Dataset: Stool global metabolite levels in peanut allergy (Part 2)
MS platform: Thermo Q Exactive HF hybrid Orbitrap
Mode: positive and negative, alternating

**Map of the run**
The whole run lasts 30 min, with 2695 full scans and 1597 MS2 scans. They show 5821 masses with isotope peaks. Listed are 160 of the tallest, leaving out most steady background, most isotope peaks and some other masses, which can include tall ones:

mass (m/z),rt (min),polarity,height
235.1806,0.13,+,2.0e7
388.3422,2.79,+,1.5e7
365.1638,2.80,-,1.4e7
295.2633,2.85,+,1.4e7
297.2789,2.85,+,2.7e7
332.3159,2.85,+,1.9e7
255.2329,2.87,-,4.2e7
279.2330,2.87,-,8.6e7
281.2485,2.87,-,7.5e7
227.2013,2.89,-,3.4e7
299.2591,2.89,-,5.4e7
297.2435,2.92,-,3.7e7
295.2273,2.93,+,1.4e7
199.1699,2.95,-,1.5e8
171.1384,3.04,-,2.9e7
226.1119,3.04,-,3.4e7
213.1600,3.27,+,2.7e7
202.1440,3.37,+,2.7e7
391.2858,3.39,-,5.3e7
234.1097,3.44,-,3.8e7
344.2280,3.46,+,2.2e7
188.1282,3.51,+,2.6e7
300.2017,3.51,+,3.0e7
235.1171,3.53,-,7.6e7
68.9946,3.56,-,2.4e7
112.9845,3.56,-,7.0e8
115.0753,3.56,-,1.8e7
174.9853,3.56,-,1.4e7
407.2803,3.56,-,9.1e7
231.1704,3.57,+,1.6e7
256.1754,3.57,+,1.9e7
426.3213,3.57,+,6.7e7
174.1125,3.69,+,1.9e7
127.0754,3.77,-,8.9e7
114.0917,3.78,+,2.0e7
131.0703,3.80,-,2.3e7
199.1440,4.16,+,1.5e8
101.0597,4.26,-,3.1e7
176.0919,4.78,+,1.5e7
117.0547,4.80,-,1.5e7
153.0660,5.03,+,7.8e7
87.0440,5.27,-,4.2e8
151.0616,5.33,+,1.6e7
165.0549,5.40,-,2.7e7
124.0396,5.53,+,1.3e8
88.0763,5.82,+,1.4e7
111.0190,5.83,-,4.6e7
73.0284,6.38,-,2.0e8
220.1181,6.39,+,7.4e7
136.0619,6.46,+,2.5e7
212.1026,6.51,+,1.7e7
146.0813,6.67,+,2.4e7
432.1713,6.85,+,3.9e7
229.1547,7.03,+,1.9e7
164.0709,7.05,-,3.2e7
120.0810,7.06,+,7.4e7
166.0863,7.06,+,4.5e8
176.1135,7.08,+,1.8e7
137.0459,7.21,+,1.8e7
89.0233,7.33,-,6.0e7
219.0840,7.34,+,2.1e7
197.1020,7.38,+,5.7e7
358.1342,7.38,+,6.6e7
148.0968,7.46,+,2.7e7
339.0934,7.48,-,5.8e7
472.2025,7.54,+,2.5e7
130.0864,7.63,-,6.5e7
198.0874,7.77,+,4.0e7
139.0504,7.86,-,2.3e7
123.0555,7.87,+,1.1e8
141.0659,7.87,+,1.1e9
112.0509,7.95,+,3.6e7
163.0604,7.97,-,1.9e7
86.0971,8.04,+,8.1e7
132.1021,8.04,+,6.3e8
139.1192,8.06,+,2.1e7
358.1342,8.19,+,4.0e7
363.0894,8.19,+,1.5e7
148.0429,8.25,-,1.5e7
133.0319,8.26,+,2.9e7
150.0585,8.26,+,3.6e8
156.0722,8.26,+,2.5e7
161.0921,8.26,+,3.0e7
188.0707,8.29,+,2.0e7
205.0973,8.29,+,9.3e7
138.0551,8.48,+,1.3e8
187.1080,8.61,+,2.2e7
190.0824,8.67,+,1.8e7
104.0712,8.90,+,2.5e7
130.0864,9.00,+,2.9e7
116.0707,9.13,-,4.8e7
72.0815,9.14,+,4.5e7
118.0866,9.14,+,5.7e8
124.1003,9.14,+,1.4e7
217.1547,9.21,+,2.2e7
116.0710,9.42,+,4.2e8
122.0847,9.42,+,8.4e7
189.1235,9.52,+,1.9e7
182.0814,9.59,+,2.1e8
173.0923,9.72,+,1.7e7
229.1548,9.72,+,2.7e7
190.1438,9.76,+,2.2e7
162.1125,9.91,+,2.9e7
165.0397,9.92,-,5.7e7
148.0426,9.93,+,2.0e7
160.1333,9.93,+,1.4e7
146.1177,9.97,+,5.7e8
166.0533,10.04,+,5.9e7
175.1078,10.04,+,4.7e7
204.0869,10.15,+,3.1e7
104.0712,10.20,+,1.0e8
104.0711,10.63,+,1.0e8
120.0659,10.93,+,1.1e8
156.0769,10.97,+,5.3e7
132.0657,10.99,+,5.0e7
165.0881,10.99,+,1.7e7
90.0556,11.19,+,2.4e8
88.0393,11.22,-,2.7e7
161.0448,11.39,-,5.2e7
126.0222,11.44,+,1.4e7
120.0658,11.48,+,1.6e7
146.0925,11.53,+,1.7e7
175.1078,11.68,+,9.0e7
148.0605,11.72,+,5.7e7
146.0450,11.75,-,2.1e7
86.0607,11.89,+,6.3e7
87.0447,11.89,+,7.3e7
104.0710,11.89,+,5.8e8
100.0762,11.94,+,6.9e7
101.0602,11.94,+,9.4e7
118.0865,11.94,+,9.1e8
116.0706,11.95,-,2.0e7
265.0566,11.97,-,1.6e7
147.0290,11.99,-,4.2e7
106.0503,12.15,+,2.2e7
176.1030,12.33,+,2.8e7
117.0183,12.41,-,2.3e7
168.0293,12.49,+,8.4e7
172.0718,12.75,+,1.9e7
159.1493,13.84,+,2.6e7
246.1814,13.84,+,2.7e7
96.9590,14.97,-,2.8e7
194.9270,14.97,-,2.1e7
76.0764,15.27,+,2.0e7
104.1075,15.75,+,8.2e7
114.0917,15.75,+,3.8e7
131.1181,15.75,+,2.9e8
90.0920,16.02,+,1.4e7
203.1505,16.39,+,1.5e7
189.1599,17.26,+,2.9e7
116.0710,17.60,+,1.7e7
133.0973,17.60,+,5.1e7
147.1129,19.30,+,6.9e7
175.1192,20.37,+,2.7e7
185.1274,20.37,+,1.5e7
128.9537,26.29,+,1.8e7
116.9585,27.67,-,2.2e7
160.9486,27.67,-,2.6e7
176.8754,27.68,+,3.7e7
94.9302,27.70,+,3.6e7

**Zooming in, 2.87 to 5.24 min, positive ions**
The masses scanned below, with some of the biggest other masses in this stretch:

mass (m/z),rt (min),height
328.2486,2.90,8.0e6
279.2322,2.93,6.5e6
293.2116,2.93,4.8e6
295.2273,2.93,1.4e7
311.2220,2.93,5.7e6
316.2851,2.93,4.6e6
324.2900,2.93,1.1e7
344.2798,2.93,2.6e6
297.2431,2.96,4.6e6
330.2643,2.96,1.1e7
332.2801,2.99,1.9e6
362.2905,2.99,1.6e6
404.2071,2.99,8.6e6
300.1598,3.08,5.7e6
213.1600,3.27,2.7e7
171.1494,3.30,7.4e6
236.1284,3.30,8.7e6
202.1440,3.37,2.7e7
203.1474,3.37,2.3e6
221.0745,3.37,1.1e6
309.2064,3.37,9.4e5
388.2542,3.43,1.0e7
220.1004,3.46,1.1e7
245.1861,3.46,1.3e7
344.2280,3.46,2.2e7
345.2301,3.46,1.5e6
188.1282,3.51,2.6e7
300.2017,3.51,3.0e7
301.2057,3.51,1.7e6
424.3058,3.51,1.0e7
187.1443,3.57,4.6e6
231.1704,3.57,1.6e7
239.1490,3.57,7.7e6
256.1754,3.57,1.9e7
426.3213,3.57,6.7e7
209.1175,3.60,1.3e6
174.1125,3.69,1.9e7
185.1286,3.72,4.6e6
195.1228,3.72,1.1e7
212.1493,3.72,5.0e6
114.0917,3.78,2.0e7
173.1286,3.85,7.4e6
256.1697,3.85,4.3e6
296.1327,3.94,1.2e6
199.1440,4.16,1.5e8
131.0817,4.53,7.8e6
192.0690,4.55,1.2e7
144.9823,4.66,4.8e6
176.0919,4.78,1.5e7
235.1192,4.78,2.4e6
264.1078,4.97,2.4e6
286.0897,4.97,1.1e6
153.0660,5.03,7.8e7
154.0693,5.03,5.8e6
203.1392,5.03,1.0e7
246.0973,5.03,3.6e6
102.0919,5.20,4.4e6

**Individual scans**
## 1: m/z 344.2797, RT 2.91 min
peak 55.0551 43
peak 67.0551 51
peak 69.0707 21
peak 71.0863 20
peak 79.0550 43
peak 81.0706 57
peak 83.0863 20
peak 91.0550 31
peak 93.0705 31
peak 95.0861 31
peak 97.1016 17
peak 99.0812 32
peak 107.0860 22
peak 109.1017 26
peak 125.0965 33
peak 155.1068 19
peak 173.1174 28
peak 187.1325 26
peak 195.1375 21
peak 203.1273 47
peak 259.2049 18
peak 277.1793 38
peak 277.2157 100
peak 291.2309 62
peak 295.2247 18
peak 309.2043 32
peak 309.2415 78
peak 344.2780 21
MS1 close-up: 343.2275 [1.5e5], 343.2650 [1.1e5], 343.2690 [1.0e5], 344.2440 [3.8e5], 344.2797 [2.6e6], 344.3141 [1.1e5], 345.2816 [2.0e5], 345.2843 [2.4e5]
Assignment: Ion C19H38NO4+, likely [M+NH4]+ of C19H34O4; structure open.
Peak assignments: m/z 344.2780 C19H38NO4+ precursor | m/z 309.2415 C19H33O3+ | m/z 277.2157 C18H29O2+ | m/z 259.2049 C18H27O+ | m/z 203.1273 C10H19O4+ | m/z 187.1325 C10H19O3+ | m/z 173.1174 C9H17O3+ | m/z 155.1068 C9H15O2+ | m/z 125.0965 C8H13O+ | m/z 109.1017 C8H13+ | m/z 107.0860 C8H11+ | m/z 99.0812 C6H11O+ | m/z 97.1016 C7H13+ | m/z 95.0861 C7H11+ | m/z 93.0705 C7H9+ | m/z 91.0550 C7H7+ | m/z 83.0863 C6H11+ | m/z 81.0706 C6H9+ | m/z 79.0550 C6H7+ | m/z 71.0863 C5H11+ | m/z 69.0707 C5H9+ | m/z 67.0551 C5H7+ | m/z 55.0551 C4H7+

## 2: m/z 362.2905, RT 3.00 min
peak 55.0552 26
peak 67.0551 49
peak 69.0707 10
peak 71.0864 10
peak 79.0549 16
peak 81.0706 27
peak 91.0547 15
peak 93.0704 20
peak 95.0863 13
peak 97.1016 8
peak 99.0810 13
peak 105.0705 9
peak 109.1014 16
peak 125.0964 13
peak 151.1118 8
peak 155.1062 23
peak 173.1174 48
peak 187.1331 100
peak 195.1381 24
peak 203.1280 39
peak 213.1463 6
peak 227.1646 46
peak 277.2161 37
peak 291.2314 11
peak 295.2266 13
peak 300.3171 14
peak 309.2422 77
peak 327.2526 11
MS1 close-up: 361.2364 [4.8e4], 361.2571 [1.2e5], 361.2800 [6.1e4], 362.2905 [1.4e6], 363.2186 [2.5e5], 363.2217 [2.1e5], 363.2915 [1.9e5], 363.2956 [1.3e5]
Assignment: Ion C19H40NO5+, likely [M+NH4]+ of C19H36O5; structure open. Likely class: Fatty Acyls.
Peak assignments: m/z 327.2526 C19H35O4+ | m/z 309.2422 C19H33O3+ | m/z 295.2266 C18H31O3+ | m/z 291.2314 C19H31O2+ | m/z 277.2161 C18H29O2+ | m/z 203.1280 C10H19O4+ | m/z 195.1381 C12H19O2+ | m/z 187.1331 C10H19O3+ | m/z 173.1174 C9H17O3+ | m/z 155.1062 C9H15O2+ | m/z 151.1118 C10H15O+ | m/z 125.0964 C8H13O+ | m/z 109.1014 C8H13+ | m/z 105.0705 C8H9+ | m/z 99.0810 C6H11O+ | m/z 97.1016 C7H13+ | m/z 95.0863 C7H11+ | m/z 93.0704 C7H9+ | m/z 91.0547 C7H7+ | m/z 81.0706 C6H9+ | m/z 79.0549 C6H7+ | m/z 71.0864 C5H11+ | m/z 69.0707 C5H9+ | m/z 67.0551 C5H7+ | m/z 55.0552 C4H7+

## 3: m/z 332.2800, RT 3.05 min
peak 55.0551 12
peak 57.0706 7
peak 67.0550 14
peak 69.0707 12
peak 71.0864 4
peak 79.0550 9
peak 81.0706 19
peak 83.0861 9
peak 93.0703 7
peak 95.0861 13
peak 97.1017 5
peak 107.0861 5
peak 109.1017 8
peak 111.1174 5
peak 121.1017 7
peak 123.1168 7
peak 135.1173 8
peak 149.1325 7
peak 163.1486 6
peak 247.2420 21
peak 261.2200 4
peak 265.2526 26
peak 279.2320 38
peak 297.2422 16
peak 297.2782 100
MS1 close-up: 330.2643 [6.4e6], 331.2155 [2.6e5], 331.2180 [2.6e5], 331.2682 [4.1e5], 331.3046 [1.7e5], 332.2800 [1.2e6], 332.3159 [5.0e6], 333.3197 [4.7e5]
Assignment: Ion formula C18H38NO4+; adduct and structure open. This scan alone may not settle the call. The spectrum may be mixed.

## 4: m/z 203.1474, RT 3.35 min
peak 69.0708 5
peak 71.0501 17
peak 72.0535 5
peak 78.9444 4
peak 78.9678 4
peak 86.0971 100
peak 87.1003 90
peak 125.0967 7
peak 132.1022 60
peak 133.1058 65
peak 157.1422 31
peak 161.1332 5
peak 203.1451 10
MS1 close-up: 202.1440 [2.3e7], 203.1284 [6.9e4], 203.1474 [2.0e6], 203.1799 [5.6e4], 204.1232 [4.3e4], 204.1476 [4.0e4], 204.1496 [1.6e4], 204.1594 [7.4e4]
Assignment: Ion formula C10H20NO3+; adduct and structure open. What was isolated is the M+1 isotope of that ion.

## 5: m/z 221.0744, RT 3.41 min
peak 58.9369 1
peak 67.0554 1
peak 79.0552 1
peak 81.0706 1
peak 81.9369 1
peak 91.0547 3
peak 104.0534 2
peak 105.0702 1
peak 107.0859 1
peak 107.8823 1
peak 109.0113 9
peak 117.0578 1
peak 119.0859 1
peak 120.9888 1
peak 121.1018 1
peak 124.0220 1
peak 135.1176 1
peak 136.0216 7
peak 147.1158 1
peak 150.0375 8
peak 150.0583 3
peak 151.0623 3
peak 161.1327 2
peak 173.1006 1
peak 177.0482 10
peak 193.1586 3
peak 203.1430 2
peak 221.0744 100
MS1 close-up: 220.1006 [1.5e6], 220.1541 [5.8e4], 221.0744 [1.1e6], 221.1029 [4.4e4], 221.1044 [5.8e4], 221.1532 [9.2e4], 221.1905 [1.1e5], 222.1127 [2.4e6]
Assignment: [M+H]+ of C11H12N2OS, probably 2-(4-Morpholinyl)benzothiazole, c1ccc2sc(N3CCOCC3)nc2c1. Likely class: Benzothiazoles.
Peak assignments: m/z 221.0744 C11H13N2OS+ precursor | m/z 177.0482 C9H9N2S+ | m/z 150.0375 C8H8NS+ | m/z 136.0216 C7H6NS+ (*c1nc2ccccc2s1) | m/z 124.0220 C6H6NS+ | m/z 121.1018 C9H13+ | m/z 119.0859 C9H11+ | m/z 117.0578 C8H7N+• | m/z 109.0113 C6H5S+ | m/z 107.0859 C8H11+ | m/z 105.0702 C8H9+ | m/z 91.0547 C7H7+ | m/z 81.0706 C6H9+ | m/z 79.0552 C6H7+
Ranked candidates for C11H12N2OS [M+H]+: 0.75 2-(4-Morpholinyl)benzothiazole, c1ccc2sc(N3CCOCC3)nc2c1 | 0.25 something else

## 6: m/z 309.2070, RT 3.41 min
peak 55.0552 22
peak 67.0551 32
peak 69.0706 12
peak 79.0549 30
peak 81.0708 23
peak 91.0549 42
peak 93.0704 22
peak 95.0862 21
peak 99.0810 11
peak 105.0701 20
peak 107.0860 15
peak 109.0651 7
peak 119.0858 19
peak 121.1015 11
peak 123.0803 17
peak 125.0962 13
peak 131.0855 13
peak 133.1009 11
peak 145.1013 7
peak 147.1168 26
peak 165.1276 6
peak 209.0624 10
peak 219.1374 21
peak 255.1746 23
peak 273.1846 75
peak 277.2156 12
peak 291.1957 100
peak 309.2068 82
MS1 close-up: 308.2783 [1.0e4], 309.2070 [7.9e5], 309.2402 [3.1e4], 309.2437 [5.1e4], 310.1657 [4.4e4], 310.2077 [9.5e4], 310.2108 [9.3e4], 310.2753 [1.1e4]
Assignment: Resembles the [M+H-2H2O]+ spectrum of FA 18:2;O3 (m/z 293.2111); the precursor differs by +O. That gives C18H29O4+. Treat the relationship as a lead only.
Peak assignments: m/z 309.2068 C18H29O4+ precursor | m/z 291.1957 C18H27O3+ | m/z 273.1846 C18H25O2+ | m/z 255.1746 C18H23O+ | m/z 165.1276 C11H17O+ | m/z 147.1168 C11H15+ | m/z 145.1013 C11H13+ | m/z 133.1009 C10H13+ | m/z 131.0855 C10H11+ | m/z 125.0962 C8H13O+ | m/z 123.0803 C8H11O+ | m/z 121.1015 C9H13+ | m/z 119.0858 C9H11+ | m/z 109.0651 C7H9O+ | m/z 107.0860 C8H11+ | m/z 105.0701 C8H9+ | m/z 99.0810 C6H11O+ | m/z 95.0862 C7H11+ | m/z 93.0704 C7H9+ | m/z 91.0549 C7H7+ | m/z 81.0708 C6H9+ | m/z 79.0549 C6H7+ | m/z 69.0706 C5H9+ | m/z 67.0551 C5H7+ | m/z 55.0552 C4H7+

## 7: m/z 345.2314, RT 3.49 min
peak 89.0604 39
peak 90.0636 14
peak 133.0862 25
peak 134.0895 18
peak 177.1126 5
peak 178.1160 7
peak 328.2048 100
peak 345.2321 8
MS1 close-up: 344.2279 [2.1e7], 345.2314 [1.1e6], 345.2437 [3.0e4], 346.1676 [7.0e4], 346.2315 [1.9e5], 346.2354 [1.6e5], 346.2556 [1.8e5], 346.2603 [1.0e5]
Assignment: Ion formula C14H34NO8+; adduct and structure open. What was isolated is the M+1 isotope of that ion.

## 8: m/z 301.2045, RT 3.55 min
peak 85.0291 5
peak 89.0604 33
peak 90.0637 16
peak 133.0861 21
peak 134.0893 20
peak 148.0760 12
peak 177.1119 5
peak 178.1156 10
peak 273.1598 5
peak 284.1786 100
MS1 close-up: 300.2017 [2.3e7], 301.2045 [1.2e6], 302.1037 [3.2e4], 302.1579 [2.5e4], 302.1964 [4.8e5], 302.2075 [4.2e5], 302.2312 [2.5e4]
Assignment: Best ion formula, uncertain: C12H30NO7+. What was isolated is the M+1 isotope of that ion.

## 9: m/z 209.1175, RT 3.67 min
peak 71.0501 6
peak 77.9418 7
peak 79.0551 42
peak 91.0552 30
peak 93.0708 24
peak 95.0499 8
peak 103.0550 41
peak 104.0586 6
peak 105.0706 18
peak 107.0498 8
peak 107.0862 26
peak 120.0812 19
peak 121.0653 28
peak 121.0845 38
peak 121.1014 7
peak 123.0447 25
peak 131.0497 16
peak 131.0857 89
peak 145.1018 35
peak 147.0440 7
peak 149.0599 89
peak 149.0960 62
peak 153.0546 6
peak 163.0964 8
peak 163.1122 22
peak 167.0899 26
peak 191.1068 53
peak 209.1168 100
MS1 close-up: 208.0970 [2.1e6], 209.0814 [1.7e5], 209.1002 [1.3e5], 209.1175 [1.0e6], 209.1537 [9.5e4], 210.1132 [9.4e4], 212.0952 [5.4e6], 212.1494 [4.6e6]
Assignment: Formula only (level 4): ion C12H17O3+; adduct uncertain.
Peak assignments: m/z 209.1168 C12H17O3+ precursor | m/z 191.1068 C12H15O2+ | m/z 163.1122 C11H15O+ | m/z 153.0546 C8H9O3+ | m/z 149.0960 C10H13O+ | m/z 149.0599 C9H9O2+ | m/z 147.0440 C9H7O2+ | m/z 145.1018 C11H13+ | m/z 131.0857 C10H11+ | m/z 131.0497 C9H7O+ | m/z 123.0447 C7H7O2+ | m/z 121.1014 C9H13+ | m/z 121.0653 C8H9O+ | m/z 107.0862 C8H11+ | m/z 107.0498 C7H7O+ | m/z 105.0706 C8H9+ | m/z 103.0550 C8H7+ | m/z 95.0499 C6H7O+ | m/z 93.0708 C7H9+ | m/z 91.0552 C7H7+ | m/z 79.0551 C6H7+ | m/z 71.0501 C4H7O+

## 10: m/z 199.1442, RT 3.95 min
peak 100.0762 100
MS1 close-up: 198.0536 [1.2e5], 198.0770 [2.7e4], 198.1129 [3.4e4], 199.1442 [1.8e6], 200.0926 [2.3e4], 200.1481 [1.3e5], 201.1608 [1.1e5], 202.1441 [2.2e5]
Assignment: Ion formula C10H19N2O2+; adduct and structure open.
Peak assignments: m/z 100.0762 C5H10NO+

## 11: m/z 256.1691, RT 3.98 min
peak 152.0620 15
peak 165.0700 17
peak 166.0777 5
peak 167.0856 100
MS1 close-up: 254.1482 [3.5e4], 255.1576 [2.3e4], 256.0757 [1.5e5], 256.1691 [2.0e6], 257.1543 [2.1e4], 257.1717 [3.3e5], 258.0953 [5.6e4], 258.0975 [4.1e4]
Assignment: Ion formula C17H22NO+; adduct and structure open.
Peak assignments: m/z 167.0856 C13H11+ | m/z 152.0620 C12H8+•

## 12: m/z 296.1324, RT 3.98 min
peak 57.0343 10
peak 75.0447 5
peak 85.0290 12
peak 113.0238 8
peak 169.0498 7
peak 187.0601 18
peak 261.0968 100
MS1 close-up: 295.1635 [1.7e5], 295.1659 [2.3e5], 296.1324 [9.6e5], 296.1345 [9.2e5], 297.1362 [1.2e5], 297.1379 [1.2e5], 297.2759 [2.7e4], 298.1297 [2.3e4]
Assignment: Fragments with one fitting formula: 113.0238 C5H5O3+, 85.0290 C4H5O2+, 75.0447 C3H7O2+, 57.0343 C3H5O+. No confident formula. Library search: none.

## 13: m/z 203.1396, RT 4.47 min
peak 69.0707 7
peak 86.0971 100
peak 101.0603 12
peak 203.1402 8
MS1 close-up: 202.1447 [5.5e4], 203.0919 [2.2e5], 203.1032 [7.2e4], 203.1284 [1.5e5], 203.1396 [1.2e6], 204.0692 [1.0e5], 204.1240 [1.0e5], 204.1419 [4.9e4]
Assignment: Ion C9H19N2O3+, likely [M+H]+ of C9H18N2O3; structure open.
Peak assignments: m/z 203.1402 C9H19N2O3+ precursor | m/z 101.0603 C5H9O2+ | m/z 86.0971 C5H12N+ | m/z 69.0707 C5H9+
Ranked candidates for C9H18N2O3 [M+H]+: 0.23 Ala-Ile, CCC(C)C(NC(=O)C(C)N)C(=O)O | 0.04 Ala-Leu, CC(C)CC(NC(=O)C(C)N)C(=O)O | 0.73 something else

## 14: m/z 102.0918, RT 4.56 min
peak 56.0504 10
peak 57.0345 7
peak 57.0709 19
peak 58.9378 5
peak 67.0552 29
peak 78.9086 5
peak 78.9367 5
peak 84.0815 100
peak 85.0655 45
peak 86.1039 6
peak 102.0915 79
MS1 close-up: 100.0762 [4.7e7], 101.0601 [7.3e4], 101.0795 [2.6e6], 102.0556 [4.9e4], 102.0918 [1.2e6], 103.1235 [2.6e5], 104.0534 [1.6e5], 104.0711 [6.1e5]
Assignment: Ion formula C5H12NO+; adduct and structure open. May be an in-source fragment.
Peak assignments: m/z 102.0915 C5H12NO+ precursor | m/z 85.0655 C5H9O+ | m/z 84.0815 C5H10N+ | m/z 67.0552 C5H7+ | m/z 57.0709 C4H9+ | m/z 57.0345 C3H5O+ | m/z 56.0504 C3H6N+

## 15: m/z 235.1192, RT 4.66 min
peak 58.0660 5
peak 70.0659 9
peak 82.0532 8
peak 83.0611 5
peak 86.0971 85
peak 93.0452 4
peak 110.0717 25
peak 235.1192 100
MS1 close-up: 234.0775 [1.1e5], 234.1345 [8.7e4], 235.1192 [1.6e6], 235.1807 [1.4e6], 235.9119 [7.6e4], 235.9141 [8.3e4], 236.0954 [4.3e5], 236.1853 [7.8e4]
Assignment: Ion formula C11H15N4O2+; adduct and structure open. Likely class: Carboxylic acids and derivatives.
Peak assignments: m/z 235.1192 C11H15N4O2+ precursor | m/z 110.0717 C5H8N3+ | m/z 93.0452 C5H5N2+ | m/z 86.0971 C5H12N+ | m/z 83.0611 C4H7N2+ | m/z 70.0659 C4H8N+ | m/z 58.0660 C3H8N+

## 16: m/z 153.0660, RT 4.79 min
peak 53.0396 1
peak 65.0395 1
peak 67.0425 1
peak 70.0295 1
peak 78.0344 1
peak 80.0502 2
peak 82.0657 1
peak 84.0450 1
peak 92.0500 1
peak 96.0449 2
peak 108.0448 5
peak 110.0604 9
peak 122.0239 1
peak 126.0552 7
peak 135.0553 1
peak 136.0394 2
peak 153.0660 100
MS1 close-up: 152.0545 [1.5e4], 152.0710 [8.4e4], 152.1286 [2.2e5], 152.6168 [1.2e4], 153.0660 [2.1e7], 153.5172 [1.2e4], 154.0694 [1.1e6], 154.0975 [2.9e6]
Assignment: [M+H]+ of C7H8N2O2. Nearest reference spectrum N1-Methyl-2-pyridone-5-carboxamide, Cn1cc(C(=N)O)ccc1=O; the fit is partial, so an isomer is as likely.
Peak assignments: m/z 153.0660 C7H9N2O2+ precursor | m/z 136.0394 C7H6NO2+ | m/z 135.0553 C7H7N2O+ | m/z 122.0239 C6H4NO2+ | m/z 110.0604 C6H8NO+ | m/z 108.0448 C6H6NO+ | m/z 92.0500 C6H6N+ | m/z 84.0450 C4H6NO+ | m/z 82.0657 C5H8N+ | m/z 80.0502 C5H6N+ | m/z 78.0344 C5H4N+ | m/z 70.0295 C3H4NO+ | m/z 65.0395 C5H5+ | m/z 53.0396 C4H5+

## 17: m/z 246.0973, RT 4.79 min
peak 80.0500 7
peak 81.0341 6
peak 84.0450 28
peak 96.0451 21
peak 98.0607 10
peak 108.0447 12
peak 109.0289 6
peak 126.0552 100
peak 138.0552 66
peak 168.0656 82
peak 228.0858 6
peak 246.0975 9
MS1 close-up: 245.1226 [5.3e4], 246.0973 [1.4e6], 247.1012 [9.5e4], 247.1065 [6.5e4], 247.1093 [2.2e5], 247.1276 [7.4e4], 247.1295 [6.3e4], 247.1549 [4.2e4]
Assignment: Level 3: related to the [M+H-H2O]+ ion of N-acetylglucosamine, CC(=O)NC1C(O)OC(CO)C(O)C1O, with +C2H2O (+42.0106 Da). That gives C10H16NO6+. The scaffold is a hypothesis.
Peak assignments: m/z 246.0975 C10H16NO6+ precursor | m/z 168.0656 C8H10NO3+ | m/z 138.0552 C7H8NO2+ | m/z 126.0552 C6H8NO2+ | m/z 109.0289 C6H5O2+ | m/z 108.0447 C6H6NO+ | m/z 98.0607 C5H8NO+ | m/z 96.0451 C5H6NO+ | m/z 84.0450 C4H6NO+ | m/z 81.0341 C5H5O+ | m/z 80.0500 C5H6N+

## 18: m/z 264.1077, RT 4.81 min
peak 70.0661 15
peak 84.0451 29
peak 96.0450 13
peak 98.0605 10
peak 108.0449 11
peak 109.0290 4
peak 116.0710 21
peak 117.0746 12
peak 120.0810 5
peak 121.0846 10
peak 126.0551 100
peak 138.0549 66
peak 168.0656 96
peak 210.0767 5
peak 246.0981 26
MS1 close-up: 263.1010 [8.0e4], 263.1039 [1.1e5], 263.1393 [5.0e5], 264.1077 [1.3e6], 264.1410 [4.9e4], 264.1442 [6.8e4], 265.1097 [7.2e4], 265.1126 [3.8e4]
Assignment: Ion C10H18NO7+, likely [M+H]+ of C10H17NO7; structure open. Likely class: Organooxygen compounds.
Peak assignments: m/z 246.0981 C10H16NO6+ | m/z 210.0767 C10H12NO4+ | m/z 168.0656 C8H10NO3+ | m/z 138.0549 C7H8NO2+ | m/z 126.0551 C6H8NO2+ | m/z 120.0810 C8H10N+ | m/z 116.0710 C5H10NO2+ | m/z 109.0290 C6H5O2+ | m/z 108.0449 C6H6NO+ | m/z 98.0605 C5H8NO+ | m/z 96.0450 C5H6NO+ | m/z 84.0451 C4H6NO+ | m/z 70.0661 C4H8N+
Ranked candidates for C10H17NO7 [M+H]+: 0.28 CC(=O)NC1C(O)OC(COC(C)=O)C(O)C1O | 0.09 CC(=O)N(C(C)=O)C1C(O)OC(CO)C(O)C1O | 0.63 something else

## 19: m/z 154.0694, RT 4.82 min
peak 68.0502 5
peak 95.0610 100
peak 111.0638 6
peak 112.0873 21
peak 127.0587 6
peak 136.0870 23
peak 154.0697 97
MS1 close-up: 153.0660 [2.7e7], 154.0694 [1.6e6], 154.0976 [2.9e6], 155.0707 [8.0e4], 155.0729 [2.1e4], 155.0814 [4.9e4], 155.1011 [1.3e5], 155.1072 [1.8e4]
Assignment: [M+H]+ of C7H8N2O2, probably N1-Methyl-2-pyridone-5-carboxamide, Cn1cc(C(N)=O)ccc1=O. Likely class: Pyridines and derivatives. What was isolated is the M+1 isotope of that ion. The spectrum may be mixed.

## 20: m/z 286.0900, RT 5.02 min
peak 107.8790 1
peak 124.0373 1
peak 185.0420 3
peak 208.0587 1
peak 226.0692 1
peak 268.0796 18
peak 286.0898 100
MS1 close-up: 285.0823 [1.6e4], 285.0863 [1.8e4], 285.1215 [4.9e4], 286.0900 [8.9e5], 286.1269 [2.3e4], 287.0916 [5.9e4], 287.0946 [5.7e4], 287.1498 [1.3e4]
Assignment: This mass peaks at the same time as that of scan 18, and the two masses fit one molecule, C10H17NO7, as [M+H]+ there and [M+Na]+ here. That would make the ion C10H17NNaO7+.
Peak assignments: m/z 286.0898 C10H17NNaO7+ precursor | m/z 268.0796 C10H15NNaO6+ | m/z 226.0692 C8H13NNaO5+ | m/z 208.0587 C8H11NNaO4+ | m/z 185.0420 C6H10NaO5+ | m/z 124.0373 C4H7NNaO2+
Ranked candidates for C10H17NO7 [M+Na]+: 0.10 CC(=O)N(C(C)=O)C1C(O)OC(CO)C(O)C1O | 0.07 CC(=O)NC1C(O)OC(COC(C)=O)C(O)C1O | 0.03 CC(=O)N(C(C)=O)C(C=O)C(O)C(O)C(O)CO | 0.80 something else

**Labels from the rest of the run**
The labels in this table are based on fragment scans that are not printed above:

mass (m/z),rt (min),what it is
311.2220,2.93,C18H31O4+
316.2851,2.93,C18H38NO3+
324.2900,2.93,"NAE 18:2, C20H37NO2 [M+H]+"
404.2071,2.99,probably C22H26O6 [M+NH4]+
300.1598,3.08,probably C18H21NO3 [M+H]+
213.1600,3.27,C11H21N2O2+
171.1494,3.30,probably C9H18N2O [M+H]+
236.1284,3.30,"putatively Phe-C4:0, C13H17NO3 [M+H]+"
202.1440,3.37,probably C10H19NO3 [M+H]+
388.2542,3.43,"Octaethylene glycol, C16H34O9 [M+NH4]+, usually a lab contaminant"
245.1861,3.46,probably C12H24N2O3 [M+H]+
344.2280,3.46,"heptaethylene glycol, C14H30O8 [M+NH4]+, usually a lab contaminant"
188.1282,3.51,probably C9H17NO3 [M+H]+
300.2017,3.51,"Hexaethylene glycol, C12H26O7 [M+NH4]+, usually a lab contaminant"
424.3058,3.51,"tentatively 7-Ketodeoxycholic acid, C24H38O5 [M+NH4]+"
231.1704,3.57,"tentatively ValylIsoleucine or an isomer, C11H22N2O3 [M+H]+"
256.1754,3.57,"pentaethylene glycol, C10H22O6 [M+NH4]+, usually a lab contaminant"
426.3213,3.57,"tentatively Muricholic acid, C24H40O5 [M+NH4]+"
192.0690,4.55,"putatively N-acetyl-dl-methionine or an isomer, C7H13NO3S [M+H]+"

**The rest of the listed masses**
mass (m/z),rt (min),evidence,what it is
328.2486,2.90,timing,probably [M+NH4]+ of the molecule that gives 311.2220 (C18H30O4)
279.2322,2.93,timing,probably [M+H-2H2O]+ of the molecule that gives 332.2801 (C18H34O4)
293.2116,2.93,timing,probably [M+H-H2O]+ of the molecule that gives 311.2220 (C18H30O4)
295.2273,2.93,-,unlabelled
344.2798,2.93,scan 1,probably C19H34O4 [M+NH4]+
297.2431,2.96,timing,probably [M+H-H2O]+ of the molecule that gives 332.2801 (C18H34O4)
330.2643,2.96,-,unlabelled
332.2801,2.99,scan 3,"probably C18H38NO4+ (the spectrum may be mixed), which with 297.2431 and 279.2322 fits [M+NH4]+ of C18H34O4"
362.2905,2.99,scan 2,probably C19H36O5 [M+NH4]+
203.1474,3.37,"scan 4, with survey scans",probably an isotope peak of 202.1440
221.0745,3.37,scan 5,"likely 2-(4-Morpholinyl)benzothiazole, C11H12N2OS [M+H]+, usually a lab contaminant"
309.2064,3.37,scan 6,C18H29O4+
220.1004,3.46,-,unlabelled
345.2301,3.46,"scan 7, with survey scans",probably an isotope peak of 344.2280
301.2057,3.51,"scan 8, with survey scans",probably an isotope peak of 300.2017
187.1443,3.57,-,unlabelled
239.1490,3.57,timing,"probably [M+H]+ of the molecule that gives 256.1754 (pentaethylene glycol), usually a lab contaminant"
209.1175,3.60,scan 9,C12H17O3+
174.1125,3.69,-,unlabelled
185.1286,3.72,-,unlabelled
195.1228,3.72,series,"probably a PEG-type polymer or detergent, in a series 44.026 Da apart in neutral mass"
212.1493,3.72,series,"probably a PEG-type polymer or detergent, in a series 44.026 Da apart in neutral mass"
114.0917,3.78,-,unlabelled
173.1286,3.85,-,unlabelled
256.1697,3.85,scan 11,C17H22NO+
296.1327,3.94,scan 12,unlabelled
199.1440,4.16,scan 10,C10H19N2O2+
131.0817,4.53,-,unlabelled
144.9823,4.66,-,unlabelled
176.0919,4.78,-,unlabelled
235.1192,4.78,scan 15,C11H15N4O2+
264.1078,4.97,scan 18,probably C10H17NO7 [M+H]+
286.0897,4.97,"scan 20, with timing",probably [M+Na]+ of the molecule that gives 264.1078 (C10H17NO7)
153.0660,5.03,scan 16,"tentatively N1-Methyl-2-pyridone-5-carboxamide or an isomer, C7H8N2O2 [M+H]+"
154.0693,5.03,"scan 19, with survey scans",probably an isotope peak of 153.0660
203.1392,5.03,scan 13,probably C9H18N2O3 [M+H]+
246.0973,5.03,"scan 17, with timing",probably [M+H-H2O]+ of the molecule that gives 264.1078 (C10H17NO7)
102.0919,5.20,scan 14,probably C5H12NO+

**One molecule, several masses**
- At 2.93 min, 3 masses probably come from one molecule, C18H30O4: 311.2220 [M+H]+, 328.2486 [M+NH4]+ and 293.2116 [M+H-H2O]+.
- At 2.99 min, 3 masses probably come from one molecule, C18H34O4: 332.2801 [M+NH4]+, 297.2431 [M+H-H2O]+ and 279.2322 [M+H-2H2O]+.
- At 3.57 min, 2 masses probably come from one molecule, pentaethylene glycol (C10H22O6), usually a lab contaminant: 256.1754 [M+NH4]+ and 239.1490 [M+H]+.
- At 4.97 min, 3 masses probably come from one molecule, C10H17NO7: 264.1078 [M+H]+, 286.0897 [M+Na]+ and 246.0973 [M+H-H2O]+.